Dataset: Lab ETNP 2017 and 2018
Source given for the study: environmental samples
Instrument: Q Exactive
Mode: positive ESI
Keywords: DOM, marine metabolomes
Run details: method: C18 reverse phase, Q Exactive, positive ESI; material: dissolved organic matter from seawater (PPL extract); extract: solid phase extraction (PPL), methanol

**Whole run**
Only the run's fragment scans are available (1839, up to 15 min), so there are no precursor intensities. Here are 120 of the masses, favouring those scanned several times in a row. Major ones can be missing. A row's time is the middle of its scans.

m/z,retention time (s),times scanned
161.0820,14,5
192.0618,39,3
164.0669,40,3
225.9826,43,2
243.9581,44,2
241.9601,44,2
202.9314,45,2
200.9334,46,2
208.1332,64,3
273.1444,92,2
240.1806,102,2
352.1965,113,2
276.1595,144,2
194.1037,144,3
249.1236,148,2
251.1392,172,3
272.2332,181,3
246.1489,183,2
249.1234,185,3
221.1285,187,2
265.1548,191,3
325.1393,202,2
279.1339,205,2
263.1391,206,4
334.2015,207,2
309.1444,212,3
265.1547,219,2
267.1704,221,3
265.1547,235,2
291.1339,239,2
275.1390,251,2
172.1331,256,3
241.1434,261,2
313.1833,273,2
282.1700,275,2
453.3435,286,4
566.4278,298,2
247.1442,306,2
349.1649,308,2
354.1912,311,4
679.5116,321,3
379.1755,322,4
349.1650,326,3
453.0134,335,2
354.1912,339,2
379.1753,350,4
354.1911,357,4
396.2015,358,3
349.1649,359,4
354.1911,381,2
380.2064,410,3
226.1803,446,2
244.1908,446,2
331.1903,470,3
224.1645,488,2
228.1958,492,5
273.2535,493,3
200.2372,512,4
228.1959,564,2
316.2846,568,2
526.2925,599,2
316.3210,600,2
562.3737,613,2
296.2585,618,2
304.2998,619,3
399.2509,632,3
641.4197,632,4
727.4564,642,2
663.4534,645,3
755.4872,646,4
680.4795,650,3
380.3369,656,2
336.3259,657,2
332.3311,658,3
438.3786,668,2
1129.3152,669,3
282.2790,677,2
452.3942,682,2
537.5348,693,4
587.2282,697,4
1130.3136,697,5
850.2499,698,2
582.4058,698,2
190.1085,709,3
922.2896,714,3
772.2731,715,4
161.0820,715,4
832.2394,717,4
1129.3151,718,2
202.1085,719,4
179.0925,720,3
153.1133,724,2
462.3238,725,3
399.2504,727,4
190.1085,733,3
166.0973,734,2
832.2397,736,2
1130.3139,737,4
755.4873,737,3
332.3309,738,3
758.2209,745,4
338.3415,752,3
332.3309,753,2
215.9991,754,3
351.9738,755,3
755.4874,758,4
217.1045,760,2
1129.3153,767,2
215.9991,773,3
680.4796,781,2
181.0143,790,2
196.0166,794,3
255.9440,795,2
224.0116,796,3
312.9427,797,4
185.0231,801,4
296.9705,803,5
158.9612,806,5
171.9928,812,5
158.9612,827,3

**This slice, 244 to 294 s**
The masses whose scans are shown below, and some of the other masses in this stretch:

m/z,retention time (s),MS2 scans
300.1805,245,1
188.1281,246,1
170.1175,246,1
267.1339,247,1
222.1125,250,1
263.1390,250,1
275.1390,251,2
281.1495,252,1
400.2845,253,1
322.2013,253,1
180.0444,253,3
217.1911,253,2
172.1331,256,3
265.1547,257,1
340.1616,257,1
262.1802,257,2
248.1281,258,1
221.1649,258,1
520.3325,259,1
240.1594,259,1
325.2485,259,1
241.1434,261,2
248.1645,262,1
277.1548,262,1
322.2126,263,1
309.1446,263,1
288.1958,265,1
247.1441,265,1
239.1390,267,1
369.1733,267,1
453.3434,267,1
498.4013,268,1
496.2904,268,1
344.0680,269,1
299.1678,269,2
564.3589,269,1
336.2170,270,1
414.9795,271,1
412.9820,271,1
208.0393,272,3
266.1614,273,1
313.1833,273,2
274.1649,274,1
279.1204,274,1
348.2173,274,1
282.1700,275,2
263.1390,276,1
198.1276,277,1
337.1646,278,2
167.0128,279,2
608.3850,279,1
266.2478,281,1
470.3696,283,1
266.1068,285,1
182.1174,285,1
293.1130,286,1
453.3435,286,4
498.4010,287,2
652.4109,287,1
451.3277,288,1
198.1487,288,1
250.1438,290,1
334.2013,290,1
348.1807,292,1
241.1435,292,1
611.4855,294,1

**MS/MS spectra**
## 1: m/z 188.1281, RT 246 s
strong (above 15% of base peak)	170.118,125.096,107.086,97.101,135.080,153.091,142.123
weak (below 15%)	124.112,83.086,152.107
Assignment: [M+H]+ of C9H17NO3; best candidate, uncertain: 9-amino-9-oxononanoic acid, NC(=O)CCCCCCCC(=O)O. Class: Fatty Acyls.
Fragment ions:
83.086 C6H11+
97.101 C7H13+ (C2H5NO3 lost)
107.086 C8H11+
124.112 C8H14N+ (CH2O2 + H2O lost)
125.096 C8H13O+ (CH5NO2 lost)
135.080 C9H11O+ (2 H2O + NH3 lost)
142.123 C8H16NO+ (CH2O2 lost)
152.107 C9H14NO+ (2 H2O lost)
153.091 C9H13O2+ (H2O + NH3 lost)
170.118 C9H16NO2+ (H2O lost)
Structure candidates for C9H17NO3 [M+H]+, most likely first:
9-amino-9-oxononanoic acid, NC(=O)CCCCCCCC(=O)O 53%
8-amino-7-oxononanoic acid, CC(N)C(=O)CCCCCC(=O)O 7%
8-amino-2-methyl-8-oxooctanoic acid, CC(CCCCCC(N)=O)C(=O)O 5%
something else 35%

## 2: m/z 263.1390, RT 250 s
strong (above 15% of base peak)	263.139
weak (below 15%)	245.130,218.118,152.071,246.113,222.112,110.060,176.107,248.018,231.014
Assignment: Ion formula C14H19N2O3+; adduct and structure open.
Fragment ions:
110.060 C6H8NO+
152.071 C8H10NO2+
176.107 C11H14NO+ (C3H5NO2 lost)
218.118 C13H16NO2+ (CH3NO lost)
222.112 C12H16NO3+ (C2H3N lost)
246.113 C14H16NO3+ (NH3 lost)
263.139 C14H19N2O3+ (precursor)

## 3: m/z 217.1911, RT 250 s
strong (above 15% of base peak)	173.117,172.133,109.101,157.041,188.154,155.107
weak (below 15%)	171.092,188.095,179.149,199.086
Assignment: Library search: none. Formula: undetermined. Mass differences fit C2H7N to 172.133. Low-mass fragments fit 172.133 C9H18NO2+, 109.101 C8H13+.

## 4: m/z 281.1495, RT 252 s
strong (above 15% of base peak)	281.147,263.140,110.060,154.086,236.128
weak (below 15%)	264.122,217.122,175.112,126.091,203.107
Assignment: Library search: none. Formula: undetermined. Mass differences fit NH3 to 264.122, H2O to 263.140, CH3NO to 236.128. Low-mass fragments fit 154.086 C8H12NO2+, 126.091 C7H12NO+, 110.060 C6H8NO+.

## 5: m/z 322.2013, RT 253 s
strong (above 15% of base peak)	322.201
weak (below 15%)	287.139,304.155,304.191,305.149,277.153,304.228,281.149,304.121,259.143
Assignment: Tentative composition C18H28NO4+.

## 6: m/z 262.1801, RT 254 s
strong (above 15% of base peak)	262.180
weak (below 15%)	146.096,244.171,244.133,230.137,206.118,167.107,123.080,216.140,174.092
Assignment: Ion C16H24NO2+, likely [M+H]+ of C16H23NO2; structure open.
Fragment ions:
123.080 C8H11O+
146.096 C10H12N+
167.107 C10H15O2+ (C6H9N lost)
174.092 C11H12NO+ (C5H12O lost)
206.118 C12H16NO2+ (C4H8 lost)
262.180 C16H24NO2+ (precursor)
Structure candidates for C16H23NO2 [M+H]+, most likely first:
Inundatine, CC1CC2CC(=O)C34CC(O)CN5CC3CC2C54C1 15%
CC1CC2CC(=O)C3=CCCN4CCCC32C4(O)C1 5%
something else 80%

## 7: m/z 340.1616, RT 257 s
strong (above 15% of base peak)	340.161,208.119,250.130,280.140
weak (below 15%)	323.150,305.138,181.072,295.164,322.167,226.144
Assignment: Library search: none. Formula: undetermined. Mass differences fit C2H4O2 to 280.140, C5H8O4 to 208.119.

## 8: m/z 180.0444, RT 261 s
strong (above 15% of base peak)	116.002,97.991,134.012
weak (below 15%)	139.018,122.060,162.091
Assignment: Reads as calcium adduct ion (CaC6H10N3O+).

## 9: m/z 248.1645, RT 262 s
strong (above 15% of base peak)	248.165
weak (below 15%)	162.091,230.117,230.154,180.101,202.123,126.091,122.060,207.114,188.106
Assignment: Ion C15H22NO2+, likely [M+H]+ of C15H21NO2; structure open.
Fragment ions:
122.060 C7H8NO+
126.091 C7H12NO+
162.091 C10H12NO+ (C5H10O lost)
180.101 C10H14NO2+ (C5H8 lost)
188.106 C12H14NO+ (C3H8O lost)
202.123 C13H16NO+ (C2H6O lost)
230.154 C15H20NO+ (H2O lost)
248.165 C15H22NO2+ (precursor)

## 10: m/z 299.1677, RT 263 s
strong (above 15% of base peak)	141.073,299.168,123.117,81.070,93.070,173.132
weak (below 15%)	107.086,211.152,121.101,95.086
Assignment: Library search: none. Formula candidates: C16H27O3S+, score 0.87. Assuming C16H27O3S+: fragments: 211.152 C13H23S+, 173.132 C13H17+, 141.073 C8H13S+, 123.117 C9H15+, 121.101 C9H13+, 107.086 C8H11+, 95.086 C7H11+, 93.070 C7H9+, 81.070 C6H9+.

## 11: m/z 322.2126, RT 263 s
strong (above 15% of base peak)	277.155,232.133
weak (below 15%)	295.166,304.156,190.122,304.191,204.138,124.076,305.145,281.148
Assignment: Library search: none. Formula candidates: C17H28N3O3+, score 0.53. The first would be C17H27N3O3 as [M+H]+. Assuming C17H28N3O3+: fragments: 277.155 C15H21N2O3+, 232.133 C14H18NO2+, 204.138 C13H18NO+, 190.122 C12H16NO+, 124.076 C7H10NO+. Mass differences fit C2H7N to 277.155.

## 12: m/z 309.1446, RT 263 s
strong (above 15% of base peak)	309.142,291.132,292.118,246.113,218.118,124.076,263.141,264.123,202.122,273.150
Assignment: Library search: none. Formula: undetermined. Mass differences fit NH3 to 292.118, CH3NO to 264.123. Low-mass fragments fit 124.076 C7H10NO+.

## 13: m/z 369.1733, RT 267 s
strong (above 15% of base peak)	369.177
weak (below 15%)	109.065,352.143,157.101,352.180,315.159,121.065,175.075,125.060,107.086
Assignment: Ion C18H26NO7+, likely [M+NH4]+ of C18H22O7; structure open. What was isolated is the M+1 isotope of that ion.

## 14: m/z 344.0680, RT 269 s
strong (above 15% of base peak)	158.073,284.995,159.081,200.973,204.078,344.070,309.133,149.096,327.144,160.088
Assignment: Reads as calcium adduct ion (CaC9H22NO8S+).

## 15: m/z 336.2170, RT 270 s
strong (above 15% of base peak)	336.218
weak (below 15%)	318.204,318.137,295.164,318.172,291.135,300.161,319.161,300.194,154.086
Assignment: Tentative composition C19H30NO4+.

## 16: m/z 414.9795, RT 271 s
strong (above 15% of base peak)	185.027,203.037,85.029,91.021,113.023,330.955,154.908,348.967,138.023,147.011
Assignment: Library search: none. Formula: undetermined. Low-mass fragments fit 113.023 C5H5O3+, 85.029 C4H5O2+.

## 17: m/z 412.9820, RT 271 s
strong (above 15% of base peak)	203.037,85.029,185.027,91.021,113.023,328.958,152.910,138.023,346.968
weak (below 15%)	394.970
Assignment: Likely metal adduct ion.

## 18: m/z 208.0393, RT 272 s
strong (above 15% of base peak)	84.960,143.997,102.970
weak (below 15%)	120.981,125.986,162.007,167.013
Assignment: Reads as calcium adduct ion (CaC7H10N3O2+).

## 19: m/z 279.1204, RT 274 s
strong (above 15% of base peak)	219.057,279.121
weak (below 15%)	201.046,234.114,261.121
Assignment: Tentative composition C13H20NaO5+. This ion alone may not settle the call.

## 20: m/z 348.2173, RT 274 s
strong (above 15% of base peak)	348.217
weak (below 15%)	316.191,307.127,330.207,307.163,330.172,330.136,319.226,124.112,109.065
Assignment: Ion C20H30NO4+, likely [M+H]+ of C20H29NO4; structure open.
Fragment ions:
109.065 C7H9O+
124.112 C8H14N+
316.191 C19H26NO3+ (CH4O lost)
330.207 C20H28NO3+ (H2O lost)
348.217 C20H30NO4+ (precursor)

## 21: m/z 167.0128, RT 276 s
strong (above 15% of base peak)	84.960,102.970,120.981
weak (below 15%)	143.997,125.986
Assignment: Likely inorganic or metal-containing ion.

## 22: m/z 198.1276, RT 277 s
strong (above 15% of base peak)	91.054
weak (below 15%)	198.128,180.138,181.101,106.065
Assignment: Ion formula C14H16N+; adduct and structure open. Class: Benzene and substituted derivatives.
Fragment ions:
91.054 C7H7+
181.101 C14H13+ (NH3 lost)
198.128 C14H16N+ (precursor)

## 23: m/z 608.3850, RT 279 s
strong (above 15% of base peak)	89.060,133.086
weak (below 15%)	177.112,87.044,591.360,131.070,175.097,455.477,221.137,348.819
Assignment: C26H54O14, seen as [M+NH4]+; assigned to HO-PEG13-OH, OCCOCCOCCOCCOCCOCCOCCOCCOCCOCCOCCOCCOCCO. Class: Organooxygen compounds.
Fragment ions:
87.044 C4H7O2+
89.060 C4H9O2+ (piece *CCOCCO)
131.070 C6H11O3+
133.086 C6H13O3+ (piece *CCOCCOCCO)
177.112 C8H17O4+ (piece *CCOCCOCCOCCO)
591.360 C26H55O14+ (NH3 lost)
Structure candidates for C26H54O14 [M+NH4]+, most likely first:
HO-PEG13-OH, OCCOCCOCCOCCOCCOCCOCCOCCOCCOCCOCCOCCOCCO 97%
something else 3%

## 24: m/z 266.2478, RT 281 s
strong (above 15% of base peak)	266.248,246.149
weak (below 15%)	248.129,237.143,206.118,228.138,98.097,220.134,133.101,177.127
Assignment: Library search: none. Formula: undetermined. Low-mass fragments fit 98.097 C6H12N+.

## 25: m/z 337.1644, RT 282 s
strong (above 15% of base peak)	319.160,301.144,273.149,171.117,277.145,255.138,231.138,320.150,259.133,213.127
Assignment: Ion C18H25O6+, likely [M+H]+ of C18H24O6; structure open.
Fragment ions:
171.117 C13H15+
213.127 C15H17O+
231.138 C15H19O2+
255.138 C17H19O2+
259.133 C16H19O3+ (C2H6O3 lost)
273.149 C17H21O3+ (CH2O2 + H2O lost)
301.144 C18H21O4+ (2 H2O lost)

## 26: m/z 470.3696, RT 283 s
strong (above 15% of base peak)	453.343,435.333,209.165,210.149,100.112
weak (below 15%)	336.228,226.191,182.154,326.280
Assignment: [M+NH4]+ of C24H44N4O4; best candidate, uncertain: O=C1CCCCC(=O)NCCCCCCNC(=O)CCCCC(=O)NCCCCCCN1. Class: Lactams.
Fragment ions:
100.112 C6H14N+
182.154 C11H20NO+
209.165 C12H21N2O+
210.149 C12H20NO2+
226.191 C12H24N3O+
435.333 C24H43N4O3+ (H2O + NH3 lost)
453.343 C24H45N4O4+ (NH3 lost)
Structure candidates for C24H44N4O4 [M+NH4]+, most likely first:
O=C1CCCCC(=O)NCCCCCCNC(=O)CCCCC(=O)NCCCCCCN1 68%
something else 32%

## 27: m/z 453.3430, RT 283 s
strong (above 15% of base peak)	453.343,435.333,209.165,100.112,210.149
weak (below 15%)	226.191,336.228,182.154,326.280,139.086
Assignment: Elutes with scan 26, and the two masses fit one molecule, C24H44N4O4, as [M+NH4]+ there and [M+H]+ here. So this ion is probably C24H45N4O4+.
Fragment ions:
100.112 C6H14N+
139.086 C7H11N2O+
182.154 C11H20NO+
209.165 C12H21N2O+
210.149 C12H20NO2+
226.191 C12H24N3O+
326.280 C18H36N3O2+
336.228 C18H30N3O3+
435.333 C24H43N4O3+ (H2O lost)
453.343 C24H45N4O4+ (precursor)

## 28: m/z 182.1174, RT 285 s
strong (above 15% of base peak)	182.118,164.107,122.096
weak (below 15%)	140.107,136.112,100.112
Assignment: Ion C10H16NO2+, likely [M+H]+ of C10H15NO2; structure open.
Fragment ions:
122.096 C8H12N+ (C2H4O2 lost)
136.112 C9H14N+ (CH2O2 lost)
140.107 C8H14NO+ (C2H2O lost)
164.107 C10H14NO+ (H2O lost)
182.118 C10H16NO2+ (precursor)

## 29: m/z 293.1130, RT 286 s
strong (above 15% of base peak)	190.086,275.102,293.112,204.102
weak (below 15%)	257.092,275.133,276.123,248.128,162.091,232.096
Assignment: Tentative composition C14H17N2O5+.
Fragment ions:
162.091 C10H12NO+
190.086 C11H12NO2+
204.102 C12H14NO2+ (C2H3NO3 lost)
232.096 C13H14NO3+ (CH3NO2 lost)
257.092 C14H13N2O3+ (2 H2O lost)
275.102 C14H15N2O4+ (H2O lost)
293.112 C14H17N2O5+ (precursor)

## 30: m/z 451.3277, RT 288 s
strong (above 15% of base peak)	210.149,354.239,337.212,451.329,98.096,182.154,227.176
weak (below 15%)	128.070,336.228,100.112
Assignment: Ion C24H43N4O4+, likely [M+H]+ of C24H42N4O4; structure open. Class: Lactams.
Fragment ions:
98.096 C6H12N+
100.112 C6H14N+
128.070 C6H10NO2+
182.154 C11H20NO+
210.149 C12H20NO2+
227.176 C12H23N2O2+
336.228 C18H30N3O3+
337.212 C18H29N2O4+
354.239 C18H32N3O4+ (C6H11N lost)
451.329 C24H43N4O4+ (precursor)
Structure candidates for C24H42N4O4 [M+H]+, most likely first:
O=C1CCCCC(=O)NCCCCCCNC(=O)CCCCC(=O)NCCCCC=CN1 (in silico) 15%
something else 85%

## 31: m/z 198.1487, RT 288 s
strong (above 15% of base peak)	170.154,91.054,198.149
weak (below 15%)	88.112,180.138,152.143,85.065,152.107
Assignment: Ion formula C11H20NO2+; adduct and structure open.
Fragment ions:
85.065 C5H9O+
88.112 C5H14N+
91.054 C7H7+
152.143 C10H18N+ (CH2O2 lost)
170.154 C10H20NO+ (CO lost)
180.138 C11H18NO+ (H2O lost)
198.149 C11H20NO2+ (precursor)

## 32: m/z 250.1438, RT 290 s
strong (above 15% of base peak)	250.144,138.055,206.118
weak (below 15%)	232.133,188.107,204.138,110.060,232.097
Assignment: Ion formula C14H20NO3+; adduct and structure open.
Fragment ions:
110.060 C6H8NO+
138.055 C7H8NO2+
188.107 C12H14NO+ (C2H6O2 lost)
204.138 C13H18NO+ (CH2O2 lost)
206.118 C12H16NO2+ (C2H4O lost)
232.133 C14H18NO2+ (H2O lost)
250.144 C14H20NO3+ (precursor)

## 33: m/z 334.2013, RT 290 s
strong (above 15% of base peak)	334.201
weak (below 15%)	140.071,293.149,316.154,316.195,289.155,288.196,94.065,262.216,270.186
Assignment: Ion formula C19H28NO4+; adduct and structure open.
Fragment ions:
94.065 C6H8N+
140.071 C7H10NO2+
262.216 C17H28NO+ (C2O3 lost)
270.186 C18H24NO+ (CH2O2 + H2O lost)
288.196 C18H26NO2+ (CH2O2 lost)
334.201 C19H28NO4+ (precursor)

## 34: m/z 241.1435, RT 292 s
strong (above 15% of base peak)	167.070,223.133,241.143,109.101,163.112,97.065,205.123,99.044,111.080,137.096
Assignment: Ion C13H21O4+, likely [M+H]+ of C13H20O4; structure open.
Fragment ions:
97.065 C6H9O+
99.044 C5H7O2+
109.101 C8H13+
111.080 C7H11O+
137.096 C9H13O+
163.112 C11H15O+ (C2H6O3 lost)
167.070 C9H11O3+ (C4H10O lost)
205.123 C13H17O2+ (2 H2O lost)
223.133 C13H19O3+ (H2O lost)
241.143 C13H21O4+ (precursor)

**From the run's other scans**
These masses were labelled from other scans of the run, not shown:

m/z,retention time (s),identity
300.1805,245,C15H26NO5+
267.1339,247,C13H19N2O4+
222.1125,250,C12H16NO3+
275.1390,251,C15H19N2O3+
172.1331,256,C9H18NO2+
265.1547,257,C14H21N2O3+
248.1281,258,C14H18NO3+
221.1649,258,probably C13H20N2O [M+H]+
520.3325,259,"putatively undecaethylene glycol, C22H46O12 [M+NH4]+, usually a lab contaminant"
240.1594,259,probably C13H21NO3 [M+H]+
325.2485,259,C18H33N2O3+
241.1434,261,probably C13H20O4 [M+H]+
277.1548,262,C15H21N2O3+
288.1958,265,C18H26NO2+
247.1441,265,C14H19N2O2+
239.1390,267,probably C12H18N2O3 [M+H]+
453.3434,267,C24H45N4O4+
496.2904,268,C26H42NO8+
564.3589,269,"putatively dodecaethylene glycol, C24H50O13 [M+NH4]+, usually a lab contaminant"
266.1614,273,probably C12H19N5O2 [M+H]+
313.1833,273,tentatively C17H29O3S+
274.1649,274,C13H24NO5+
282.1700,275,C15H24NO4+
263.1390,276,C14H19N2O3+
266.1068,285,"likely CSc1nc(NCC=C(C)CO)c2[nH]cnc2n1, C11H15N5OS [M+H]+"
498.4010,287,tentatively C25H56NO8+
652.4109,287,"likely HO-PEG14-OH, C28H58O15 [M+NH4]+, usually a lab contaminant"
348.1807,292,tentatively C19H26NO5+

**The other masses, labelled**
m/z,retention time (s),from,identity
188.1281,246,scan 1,"tentatively 9-amino-9-oxononanoic acid, C9H17NO3 [M+H]+"
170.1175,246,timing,probably [M+H-H2O]+ of the molecule that gives 188.1281 (tentatively 9-amino-9-oxononanoic acid)
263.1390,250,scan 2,C14H19N2O3+
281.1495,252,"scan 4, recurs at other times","unknown (perhaps background, or a peak's tail)"
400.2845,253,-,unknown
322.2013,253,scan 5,tentatively C18H28NO4+
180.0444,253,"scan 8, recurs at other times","probably a calcium adduct ion (perhaps background, or a peak's tail)"
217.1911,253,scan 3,unknown
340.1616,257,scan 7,unknown
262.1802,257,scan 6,probably C16H23NO2 [M+H]+
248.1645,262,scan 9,probably C15H21NO2 [M+H]+
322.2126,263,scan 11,unknown
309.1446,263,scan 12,unknown
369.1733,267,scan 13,perhaps an isotope peak of C18H26NO7+
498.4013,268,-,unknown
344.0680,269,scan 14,probably a calcium adduct ion
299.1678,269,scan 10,unknown
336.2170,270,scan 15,tentatively C19H30NO4+
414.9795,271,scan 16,unknown
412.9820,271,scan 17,probably a metal adduct ion
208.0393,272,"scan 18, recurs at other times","probably a calcium adduct ion (perhaps background, or a peak's tail)"
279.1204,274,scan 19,tentatively C13H20NaO5+
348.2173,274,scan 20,probably C20H29NO4 [M+H]+
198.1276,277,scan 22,C14H16N+
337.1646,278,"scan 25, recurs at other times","probably C18H24O6 [M+H]+ (perhaps background, or a peak's tail)"
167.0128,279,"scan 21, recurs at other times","probably an inorganic or metal-containing ion (perhaps background, or a peak's tail)"
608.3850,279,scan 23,"HO-PEG13-OH, C26H54O14 [M+NH4]+, usually a lab contaminant"
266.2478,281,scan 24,unknown
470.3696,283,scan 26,"tentatively O=C1CCCCC(=O)NCCCCCCNC(=O)CCCCC(=O)NCCCCCCN1, C24H44N4O4 [M+NH4]+, usually a lab contaminant"
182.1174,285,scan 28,probably C10H15NO2 [M+H]+
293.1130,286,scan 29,tentatively C14H17N2O5+
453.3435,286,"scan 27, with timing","probably [M+H]+ of the molecule that gives 470.3696 (tentatively O=C1CCCCC(=O)NCCCCCCNC(=O)CCCCC(=O)NCCCCCCN1), usually a lab contaminant"
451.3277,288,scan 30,probably C24H42N4O4 [M+H]+
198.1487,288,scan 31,C11H20NO2+
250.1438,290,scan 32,C14H20NO3+
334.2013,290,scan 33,C19H28NO4+
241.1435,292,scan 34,probably C13H20O4 [M+H]+
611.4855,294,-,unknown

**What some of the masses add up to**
- At 246 s, 2 masses probably come from one molecule, tentatively 9-amino-9-oxononanoic acid (C9H17NO3): 188.1281 [M+H]+ and 170.1175 [M+H-H2O]+.
- At 283 s, 2 masses probably come from one molecule, tentatively O=C1CCCCC(=O)NCCCCCCNC(=O)CCCCC(=O)NCCCCCCN1 (C24H44N4O4), usually a lab contaminant: 470.3696 [M+NH4]+ and 453.3435 [M+H]+.